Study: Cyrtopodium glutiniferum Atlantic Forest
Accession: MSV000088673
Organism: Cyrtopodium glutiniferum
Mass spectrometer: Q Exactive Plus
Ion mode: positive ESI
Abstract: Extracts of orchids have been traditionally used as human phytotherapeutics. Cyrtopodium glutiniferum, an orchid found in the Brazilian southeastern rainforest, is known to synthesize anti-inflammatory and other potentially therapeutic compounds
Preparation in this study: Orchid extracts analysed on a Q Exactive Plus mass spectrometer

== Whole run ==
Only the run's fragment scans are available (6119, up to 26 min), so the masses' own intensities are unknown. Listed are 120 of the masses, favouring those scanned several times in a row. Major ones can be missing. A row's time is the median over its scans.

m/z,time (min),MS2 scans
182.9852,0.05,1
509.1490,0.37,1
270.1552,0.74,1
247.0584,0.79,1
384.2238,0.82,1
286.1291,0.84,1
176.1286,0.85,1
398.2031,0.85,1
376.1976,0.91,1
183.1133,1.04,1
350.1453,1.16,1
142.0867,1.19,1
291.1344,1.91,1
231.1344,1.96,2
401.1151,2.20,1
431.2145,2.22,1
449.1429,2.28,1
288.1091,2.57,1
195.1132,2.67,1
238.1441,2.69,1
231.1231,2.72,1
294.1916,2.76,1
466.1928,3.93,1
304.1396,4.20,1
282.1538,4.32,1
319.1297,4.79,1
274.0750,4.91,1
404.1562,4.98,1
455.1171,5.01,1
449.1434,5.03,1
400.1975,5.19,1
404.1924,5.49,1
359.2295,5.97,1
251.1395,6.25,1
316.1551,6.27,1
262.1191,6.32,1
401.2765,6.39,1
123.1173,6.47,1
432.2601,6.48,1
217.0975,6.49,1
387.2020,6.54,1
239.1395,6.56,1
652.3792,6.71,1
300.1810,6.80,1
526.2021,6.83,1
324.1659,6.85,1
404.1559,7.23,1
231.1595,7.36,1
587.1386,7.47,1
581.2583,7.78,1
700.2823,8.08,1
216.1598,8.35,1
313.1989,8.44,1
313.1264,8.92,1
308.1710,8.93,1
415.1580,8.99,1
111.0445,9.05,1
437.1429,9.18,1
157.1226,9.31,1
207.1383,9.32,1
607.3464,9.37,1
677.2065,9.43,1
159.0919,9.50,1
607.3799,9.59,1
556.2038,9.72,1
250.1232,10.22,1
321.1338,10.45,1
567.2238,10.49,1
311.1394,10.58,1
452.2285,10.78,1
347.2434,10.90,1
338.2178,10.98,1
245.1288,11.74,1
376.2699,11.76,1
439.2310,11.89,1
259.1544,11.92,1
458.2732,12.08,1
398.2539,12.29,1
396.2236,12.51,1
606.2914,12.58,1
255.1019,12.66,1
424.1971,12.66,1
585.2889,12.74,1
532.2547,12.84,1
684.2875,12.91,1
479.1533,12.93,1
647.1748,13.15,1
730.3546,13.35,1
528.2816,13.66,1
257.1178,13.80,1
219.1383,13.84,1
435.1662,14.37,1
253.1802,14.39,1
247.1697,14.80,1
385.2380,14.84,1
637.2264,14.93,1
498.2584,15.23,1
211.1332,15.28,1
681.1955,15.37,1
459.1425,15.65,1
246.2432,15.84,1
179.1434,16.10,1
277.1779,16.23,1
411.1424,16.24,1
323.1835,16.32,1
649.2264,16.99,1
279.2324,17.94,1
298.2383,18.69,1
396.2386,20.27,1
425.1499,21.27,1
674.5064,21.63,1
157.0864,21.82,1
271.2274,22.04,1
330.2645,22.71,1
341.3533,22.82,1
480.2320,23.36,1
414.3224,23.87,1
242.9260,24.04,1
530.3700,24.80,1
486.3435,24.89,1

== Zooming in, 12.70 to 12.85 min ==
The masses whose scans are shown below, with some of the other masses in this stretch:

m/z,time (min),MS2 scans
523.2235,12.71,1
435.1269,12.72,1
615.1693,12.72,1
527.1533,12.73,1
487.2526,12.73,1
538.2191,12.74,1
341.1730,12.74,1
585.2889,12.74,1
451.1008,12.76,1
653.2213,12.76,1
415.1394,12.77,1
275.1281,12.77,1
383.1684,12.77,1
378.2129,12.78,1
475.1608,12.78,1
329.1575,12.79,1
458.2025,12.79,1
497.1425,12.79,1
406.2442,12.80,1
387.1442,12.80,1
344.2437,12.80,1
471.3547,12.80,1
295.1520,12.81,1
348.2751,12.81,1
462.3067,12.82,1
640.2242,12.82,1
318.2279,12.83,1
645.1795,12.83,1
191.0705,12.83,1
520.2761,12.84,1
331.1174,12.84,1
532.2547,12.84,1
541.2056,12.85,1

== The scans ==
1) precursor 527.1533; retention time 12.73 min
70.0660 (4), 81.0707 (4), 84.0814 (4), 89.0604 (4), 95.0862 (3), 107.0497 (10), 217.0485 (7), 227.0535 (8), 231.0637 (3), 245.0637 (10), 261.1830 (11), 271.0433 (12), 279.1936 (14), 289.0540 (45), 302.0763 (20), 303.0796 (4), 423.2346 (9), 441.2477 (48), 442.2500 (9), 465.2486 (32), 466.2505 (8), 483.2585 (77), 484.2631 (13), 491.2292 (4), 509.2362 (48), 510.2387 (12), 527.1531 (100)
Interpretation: Ion formula probably C25H28NaO11+. This ion alone may not settle the call.

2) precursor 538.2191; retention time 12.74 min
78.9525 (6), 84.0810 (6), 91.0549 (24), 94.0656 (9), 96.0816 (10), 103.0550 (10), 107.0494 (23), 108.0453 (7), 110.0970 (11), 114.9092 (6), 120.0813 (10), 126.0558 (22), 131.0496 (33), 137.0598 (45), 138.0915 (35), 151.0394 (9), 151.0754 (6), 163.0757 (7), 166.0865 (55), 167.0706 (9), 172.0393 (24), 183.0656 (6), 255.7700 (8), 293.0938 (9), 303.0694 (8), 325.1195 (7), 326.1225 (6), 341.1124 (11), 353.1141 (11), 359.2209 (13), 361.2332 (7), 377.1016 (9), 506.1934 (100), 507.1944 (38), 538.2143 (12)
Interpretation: Ion C28H32N3O8+, likely [M+H]+ of C28H31N3O8; structure open. A better scan would help confirm this.
Assigned peaks: 84.0810 = C5H10N+; 91.0549 = C7H7+; 94.0656 = C6H8N+; 96.0816 = C6H10N+; 103.0550 = C8H7+; 107.0494 = C7H7O+; 108.0453 = C6H6NO+; 110.0970 = C7H12N+; 120.0813 = C8H10N+; 126.0558 = C6H8NO2+; 131.0496 = C9H7O+; 137.0598 = C8H9O2+; 138.0915 = C8H12NO+; 151.0394 = C8H7O3+; 151.0754 = C9H11O2+; 163.0757 = C10H11O2+; 166.0865 = C9H12NO2+; 167.0706 = C9H11O3+; 172.0393 = C10H6NO2+; 183.0656 = C9H11O4+; 293.0938 = C17H13N2O3+; 325.1195 = C18H17N2O4+; 341.1124 = C15H19NO8+•; 353.1141 = C19H17N2O5+; 506.1934 = C27H28N3O7+

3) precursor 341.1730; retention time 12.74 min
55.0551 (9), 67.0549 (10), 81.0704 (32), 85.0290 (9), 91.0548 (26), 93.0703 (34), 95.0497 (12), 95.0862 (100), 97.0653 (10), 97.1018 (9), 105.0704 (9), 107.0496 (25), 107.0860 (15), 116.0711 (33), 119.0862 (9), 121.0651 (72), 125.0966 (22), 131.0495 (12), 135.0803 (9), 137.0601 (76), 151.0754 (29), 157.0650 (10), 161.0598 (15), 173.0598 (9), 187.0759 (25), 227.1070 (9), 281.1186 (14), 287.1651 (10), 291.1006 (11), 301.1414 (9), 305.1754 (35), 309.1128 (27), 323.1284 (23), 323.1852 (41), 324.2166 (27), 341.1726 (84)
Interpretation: Ion formula probably C16H30KO5+. This ion alone may not settle the call.
Assigned peaks: 55.0551 = C4H7+; 67.0549 = C5H7+; 81.0704 = C6H9+; 85.0290 = C4H5O2+; 91.0548 = C7H7+; 93.0703 = C7H9+; 95.0497 = C6H7O+; 95.0862 = C7H11+; 97.0653 = C6H9O+; 97.1018 = C7H13+; 105.0704 = C8H9+; 107.0496 = C7H7O+; 107.0860 = C8H11+; 119.0862 = C9H11+; 121.0651 = C8H9O+; 125.0966 = C8H13O+; 131.0495 = C9H7O+; 135.0803 = C9H11O+; 137.0601 = C8H9O2+; 151.0754 = C9H11O2+; 341.1726 = C16H30KO5+ precursor

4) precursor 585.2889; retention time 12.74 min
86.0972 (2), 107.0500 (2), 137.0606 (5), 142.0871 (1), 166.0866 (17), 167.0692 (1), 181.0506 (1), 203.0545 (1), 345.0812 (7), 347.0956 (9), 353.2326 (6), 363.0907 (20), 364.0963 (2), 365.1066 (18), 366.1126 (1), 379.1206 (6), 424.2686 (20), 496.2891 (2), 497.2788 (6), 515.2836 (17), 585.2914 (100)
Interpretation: Fragments with one fitting formula: 142.0871 C7H12NO2+, 137.0606 C8H9O2+, 107.0500 C7H7O+, 86.0972 C5H12N+. No formula scored well. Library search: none.

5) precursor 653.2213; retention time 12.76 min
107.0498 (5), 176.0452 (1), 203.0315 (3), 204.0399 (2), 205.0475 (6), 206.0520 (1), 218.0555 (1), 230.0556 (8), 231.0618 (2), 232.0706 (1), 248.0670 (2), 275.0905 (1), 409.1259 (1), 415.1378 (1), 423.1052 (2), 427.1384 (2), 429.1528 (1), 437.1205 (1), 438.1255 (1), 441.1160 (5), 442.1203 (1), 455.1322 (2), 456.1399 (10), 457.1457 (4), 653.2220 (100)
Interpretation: Ion C32H38NaO13+, likely [M+Na]+ of C32H38O13; structure open.

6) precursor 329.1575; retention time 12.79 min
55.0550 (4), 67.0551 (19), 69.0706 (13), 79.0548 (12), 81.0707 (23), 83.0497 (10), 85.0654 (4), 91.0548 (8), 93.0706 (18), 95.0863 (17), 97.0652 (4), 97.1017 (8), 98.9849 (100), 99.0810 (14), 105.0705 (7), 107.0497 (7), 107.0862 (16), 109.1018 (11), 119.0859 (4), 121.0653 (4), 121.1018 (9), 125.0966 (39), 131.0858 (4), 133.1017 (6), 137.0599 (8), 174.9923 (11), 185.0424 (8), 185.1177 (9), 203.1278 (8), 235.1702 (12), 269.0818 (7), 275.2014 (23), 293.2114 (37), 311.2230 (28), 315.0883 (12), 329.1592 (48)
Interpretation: Ion formula probably C14H26NaO7+. This spectrum alone may not be enough to confirm it.
Assigned peaks: 67.0551 = C5H7+; 69.0706 = C5H9+; 79.0548 = C6H7+; 81.0707 = C6H9+; 83.0497 = C5H7O+; 91.0548 = C7H7+; 93.0706 = C7H9+; 95.0863 = C7H11+; 97.0652 = C6H9O+; 97.1017 = C7H13+; 99.0810 = C6H11O+; 105.0705 = C8H9+; 107.0497 = C7H7O+; 107.0862 = C8H11+; 109.1018 = C8H13+; 119.0859 = C9H11+; 121.0653 = C8H9O+; 121.1018 = C9H13+; 125.0966 = C8H13O+; 131.0858 = C10H11+; 133.1017 = C10H13+; 137.0599 = C8H9O2+; 185.0424 = C6H10NaO5+; 185.1177 = C10H17O3+; 329.1592 = C14H26NaO7+ precursor

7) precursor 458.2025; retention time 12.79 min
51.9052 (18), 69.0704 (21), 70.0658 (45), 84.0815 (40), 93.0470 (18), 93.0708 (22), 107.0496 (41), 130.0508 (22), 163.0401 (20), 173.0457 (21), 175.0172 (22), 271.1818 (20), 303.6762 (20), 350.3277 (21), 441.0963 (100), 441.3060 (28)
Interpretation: Fragments with one fitting formula: 173.0457 C7H9O5+, 130.0508 C5H8NO3+, 107.0496 C7H7O+, 93.0708 C7H9+, 84.0815 C5H10N+, 70.0658 C4H8N+, 69.0704 C5H9+. No formula scored well. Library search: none.

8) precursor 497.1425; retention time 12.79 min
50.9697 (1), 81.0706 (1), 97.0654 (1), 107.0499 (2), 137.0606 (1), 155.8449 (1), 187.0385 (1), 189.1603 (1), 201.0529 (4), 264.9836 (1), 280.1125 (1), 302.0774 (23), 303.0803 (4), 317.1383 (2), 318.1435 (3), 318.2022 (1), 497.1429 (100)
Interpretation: Ion formula probably C24H26NaO10+.
Assigned peaks: 81.0706 = C6H9+; 97.0654 = C6H9O+; 107.0499 = C7H7O+; 137.0606 = C8H9O2+; 187.0385 = C9H8NaO3+; 201.0529 = C10H10NaO3+; 302.0774 = C14H15NaO6+•; 317.1383 = C16H22NaO5+; 497.1429 = C24H26NaO10+ precursor

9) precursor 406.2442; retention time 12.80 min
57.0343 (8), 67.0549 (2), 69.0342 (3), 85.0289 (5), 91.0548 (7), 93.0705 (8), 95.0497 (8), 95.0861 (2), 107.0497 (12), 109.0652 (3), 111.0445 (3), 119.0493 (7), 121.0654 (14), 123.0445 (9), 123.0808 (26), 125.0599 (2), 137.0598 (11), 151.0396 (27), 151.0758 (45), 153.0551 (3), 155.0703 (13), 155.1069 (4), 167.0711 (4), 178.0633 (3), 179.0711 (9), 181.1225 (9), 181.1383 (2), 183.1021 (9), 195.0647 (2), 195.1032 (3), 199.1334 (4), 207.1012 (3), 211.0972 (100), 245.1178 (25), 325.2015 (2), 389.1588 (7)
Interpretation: Ion formula probably C19H36NO8+. This spectrum alone may not be enough to confirm it.
Assigned peaks: 57.0343 = C3H5O+; 85.0289 = C4H5O2+; 91.0548 = C7H7+; 93.0705 = C7H9+; 95.0497 = C6H7O+; 107.0497 = C7H7O+; 119.0493 = C8H7O+; 121.0654 = C8H9O+; 123.0445 = C7H7O2+; 123.0808 = C8H11O+; 137.0598 = C8H9O2+; 151.0396 = C8H7O3+; 151.0758 = C9H11O2+; 155.0703 = C8H11O3+; 155.1069 = C9H15O2+; 167.0711 = C9H11O3+; 179.0711 = C10H11O3+; 181.1225 = C11H17O2+; 183.1021 = C10H15O3+; 199.1334 = C11H19O3+; 211.0972 = C11H15O4+

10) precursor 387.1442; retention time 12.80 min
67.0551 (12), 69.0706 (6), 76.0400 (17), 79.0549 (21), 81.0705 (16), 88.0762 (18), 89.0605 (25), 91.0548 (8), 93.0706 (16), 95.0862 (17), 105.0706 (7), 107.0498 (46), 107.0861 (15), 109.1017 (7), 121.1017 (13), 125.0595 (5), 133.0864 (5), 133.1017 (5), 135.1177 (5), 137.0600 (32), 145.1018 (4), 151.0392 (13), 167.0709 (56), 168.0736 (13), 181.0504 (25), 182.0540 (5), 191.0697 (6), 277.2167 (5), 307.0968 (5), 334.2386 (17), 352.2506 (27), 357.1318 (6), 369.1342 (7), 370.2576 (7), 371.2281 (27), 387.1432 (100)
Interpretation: Precursor loses H2O to 369.1342. Fragments with one fitting formula: 145.1018 C11H13+, 135.1177 C10H15+, 133.1017 C10H13+, 133.0864 C6H13O3+, 121.1017 C9H13+, 109.1017 C8H13+, 107.0861 C8H11+, 107.0498 C7H7O+, 105.0706 C8H9+, 95.0862 C7H11+, 93.0706 C7H9+, 91.0548 C7H7+, 89.0605 C4H9O2+, 88.0762 C4H10NO+, 81.0705 C6H9+, 79.0549 C6H7+, 76.0400 C2H6NO2+, 69.0706 C5H9+, 67.0551 C5H7+. No formula scored well. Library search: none.

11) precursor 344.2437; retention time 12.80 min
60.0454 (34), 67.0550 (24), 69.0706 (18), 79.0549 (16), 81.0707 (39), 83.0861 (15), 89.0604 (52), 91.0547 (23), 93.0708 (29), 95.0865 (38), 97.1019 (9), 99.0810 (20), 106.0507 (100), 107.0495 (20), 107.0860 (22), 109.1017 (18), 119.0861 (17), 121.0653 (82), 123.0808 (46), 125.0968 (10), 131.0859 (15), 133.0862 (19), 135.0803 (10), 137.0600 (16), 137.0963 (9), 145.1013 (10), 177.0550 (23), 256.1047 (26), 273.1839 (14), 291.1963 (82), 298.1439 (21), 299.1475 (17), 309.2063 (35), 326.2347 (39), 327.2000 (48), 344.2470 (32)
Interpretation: Ion C18H34NO5+, likely [M+H]+ of C18H33NO5; structure open.
Assigned peaks: 60.0454 = C2H6NO+; 67.0550 = C5H7+; 69.0706 = C5H9+; 79.0549 = C6H7+; 81.0707 = C6H9+; 83.0861 = C6H11+; 91.0547 = C7H7+; 93.0708 = C7H9+; 95.0865 = C7H11+; 97.1019 = C7H13+; 99.0810 = C6H11O+; 106.0507 = C3H8NO3+; 107.0495 = C7H7O+; 107.0860 = C8H11+; 109.1017 = C8H13+; 119.0861 = C9H11+; 121.0653 = C8H9O+; 123.0808 = C8H11O+; 125.0968 = C8H13O+; 131.0859 = C10H11+; 135.0803 = C9H11O+; 137.0600 = C8H9O2+; 137.0963 = C9H13O+; 145.1013 = C11H13+; 177.0550 = C10H9O3+; 291.1963 = C18H27O3+; 326.2347 = C18H32NO4+; 344.2470 = C18H34NO5+ precursor

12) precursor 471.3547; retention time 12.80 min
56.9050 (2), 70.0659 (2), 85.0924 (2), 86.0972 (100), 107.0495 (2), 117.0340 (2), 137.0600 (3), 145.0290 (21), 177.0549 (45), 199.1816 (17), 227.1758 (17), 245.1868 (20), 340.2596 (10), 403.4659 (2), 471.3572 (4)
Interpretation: Ion C24H47N4O5+, likely [M+H]+ of C24H46N4O5; structure open.
Assigned peaks: 86.0972 = C5H12N+; 145.0290 = C9H5O2+; 177.0549 = C10H9O3+; 199.1816 = C11H23N2O+; 227.1758 = C12H23N2O2+; 245.1868 = C12H25N2O3+; 471.3572 = C24H47N4O5+ precursor

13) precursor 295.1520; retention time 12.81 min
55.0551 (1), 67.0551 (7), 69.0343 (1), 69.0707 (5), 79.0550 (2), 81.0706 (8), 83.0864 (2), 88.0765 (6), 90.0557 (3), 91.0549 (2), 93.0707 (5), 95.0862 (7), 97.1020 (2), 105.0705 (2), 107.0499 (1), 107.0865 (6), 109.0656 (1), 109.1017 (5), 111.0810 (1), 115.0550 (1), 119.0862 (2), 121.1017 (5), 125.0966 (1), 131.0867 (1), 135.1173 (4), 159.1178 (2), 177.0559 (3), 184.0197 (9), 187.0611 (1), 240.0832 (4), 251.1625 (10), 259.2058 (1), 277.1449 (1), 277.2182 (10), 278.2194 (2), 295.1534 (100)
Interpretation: Ion formula probably C14H24NaO5+. This ion alone may not settle the call.
Assigned peaks: 55.0551 = C4H7+; 67.0551 = C5H7+; 69.0343 = C4H5O+; 69.0707 = C5H9+; 79.0550 = C6H7+; 81.0706 = C6H9+; 83.0864 = C6H11+; 91.0549 = C7H7+; 93.0707 = C7H9+; 95.0862 = C7H11+; 97.1020 = C7H13+; 105.0705 = C8H9+; 107.0499 = C7H7O+; 107.0865 = C8H11+; 109.0656 = C7H9O+; 109.1017 = C8H13+; 111.0810 = C7H11O+; 115.0550 = C9H7+; 119.0862 = C9H11+; 121.1017 = C9H13+; 125.0966 = C8H13O+; 131.0867 = C10H11+; 135.1173 = C10H15+; 159.1178 = C12H15+; 187.0611 = C8H11O5+; 251.1625 = C13H24NaO3+; 295.1534 = C14H24NaO5+ precursor

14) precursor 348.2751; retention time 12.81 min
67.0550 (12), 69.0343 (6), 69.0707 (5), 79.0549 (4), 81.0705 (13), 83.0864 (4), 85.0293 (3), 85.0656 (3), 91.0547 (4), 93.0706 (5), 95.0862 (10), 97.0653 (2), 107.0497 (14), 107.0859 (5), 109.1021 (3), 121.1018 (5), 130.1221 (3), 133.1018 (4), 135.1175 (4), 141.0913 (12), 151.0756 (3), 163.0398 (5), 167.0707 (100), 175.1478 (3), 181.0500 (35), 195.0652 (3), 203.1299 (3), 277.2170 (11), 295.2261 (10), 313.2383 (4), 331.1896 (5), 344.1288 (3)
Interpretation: Ion C18H38NO5+, likely [M+NH4]+ of C18H34O5; structure open.
Assigned peaks: 67.0550 = C5H7+; 69.0343 = C4H5O+; 69.0707 = C5H9+; 79.0549 = C6H7+; 81.0705 = C6H9+; 83.0864 = C6H11+; 93.0706 = C7H9+; 95.0862 = C7H11+; 107.0497 = C7H7O+; 107.0859 = C8H11+; 121.1018 = C9H13+; 135.1175 = C10H15+; 141.0913 = C8H13O2+; 167.0707 = C9H11O3+; 277.2170 = C18H29O2+

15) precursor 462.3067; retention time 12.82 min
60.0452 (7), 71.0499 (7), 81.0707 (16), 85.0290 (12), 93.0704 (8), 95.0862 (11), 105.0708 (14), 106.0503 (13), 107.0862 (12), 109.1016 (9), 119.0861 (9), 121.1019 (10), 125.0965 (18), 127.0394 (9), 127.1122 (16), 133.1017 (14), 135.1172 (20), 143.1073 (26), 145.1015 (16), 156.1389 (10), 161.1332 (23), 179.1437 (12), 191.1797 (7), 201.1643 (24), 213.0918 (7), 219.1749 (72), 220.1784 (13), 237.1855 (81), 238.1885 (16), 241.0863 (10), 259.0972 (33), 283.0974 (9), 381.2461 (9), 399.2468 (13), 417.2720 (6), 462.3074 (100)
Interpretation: Fragments with one fitting formula: 161.1332 C12H17+, 156.1389 C9H18NO+, 143.1073 C8H15O2+, 135.1172 C10H15+, 133.1017 C10H13+, 127.1122 C8H15O+, 127.0394 C6H7O3+, 125.0965 C8H13O+, 121.1019 C9H13+, 119.0861 C9H11+, 109.1016 C8H13+, 107.0862 C8H11+, 106.0503 C3H8NO3+, 105.0708 C8H9+, 95.0862 C7H11+, 93.0704 C7H9+, 85.0290 C4H5O2+, 81.0707 C6H9+, 71.0499 C4H7O+. No formula scored well. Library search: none.

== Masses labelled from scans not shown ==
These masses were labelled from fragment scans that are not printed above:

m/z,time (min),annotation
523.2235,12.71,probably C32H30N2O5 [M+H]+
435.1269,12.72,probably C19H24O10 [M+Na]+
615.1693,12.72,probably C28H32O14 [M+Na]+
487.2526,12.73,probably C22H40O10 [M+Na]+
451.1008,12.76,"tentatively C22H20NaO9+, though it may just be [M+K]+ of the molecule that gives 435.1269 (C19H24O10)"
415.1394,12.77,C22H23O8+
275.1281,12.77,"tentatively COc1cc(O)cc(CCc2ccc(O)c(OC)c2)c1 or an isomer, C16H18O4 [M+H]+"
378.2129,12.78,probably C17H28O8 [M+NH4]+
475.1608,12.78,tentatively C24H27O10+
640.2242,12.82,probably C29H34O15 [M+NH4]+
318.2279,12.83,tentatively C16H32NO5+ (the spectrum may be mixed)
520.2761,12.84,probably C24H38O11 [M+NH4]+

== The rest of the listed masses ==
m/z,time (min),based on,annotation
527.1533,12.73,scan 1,tentatively C25H28NaO11+
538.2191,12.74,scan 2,probably C28H31N3O8 [M+H]+
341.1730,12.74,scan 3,tentatively C16H30KO5+
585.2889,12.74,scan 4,no label
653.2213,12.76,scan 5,probably C32H38O13 [M+Na]+
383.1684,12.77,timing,probably [M+Na]+ of the molecule that gives 378.2129 (C17H28O8)
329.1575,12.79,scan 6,tentatively C14H26NaO7+
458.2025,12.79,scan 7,no label
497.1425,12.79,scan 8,tentatively C24H26NaO10+
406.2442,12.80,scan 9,tentatively C19H36NO8+
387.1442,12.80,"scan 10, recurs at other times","no label (perhaps background, or a peak's tail)"
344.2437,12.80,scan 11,probably C18H33NO5 [M+H]+
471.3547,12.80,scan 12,probably C24H46N4O5 [M+H]+
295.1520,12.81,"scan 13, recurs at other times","tentatively C14H24NaO5+ (perhaps background, or a peak's tail)"
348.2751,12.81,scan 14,probably C18H34O5 [M+NH4]+
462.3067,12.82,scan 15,no label
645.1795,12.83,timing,probably [M+Na]+ of the molecule that gives 640.2242 (C29H34O15)
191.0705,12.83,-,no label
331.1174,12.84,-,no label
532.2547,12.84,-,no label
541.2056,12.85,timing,probably [M+K]+ of the molecule that gives 520.2761 (C24H38O11)

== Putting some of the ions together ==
- At 12.78 min, 2 masses probably come from one molecule, C17H28O8: 378.2129 [M+NH4]+ and 383.1684 [M+Na]+.
- At 12.82 min, 2 masses probably come from one molecule, C29H34O15: 640.2242 [M+NH4]+ and 645.1795 [M+Na]+.
- At 12.84 min, 2 masses probably come from one molecule, C24H38O11: 520.2761 [M+NH4]+ and 541.2056 [M+K]+.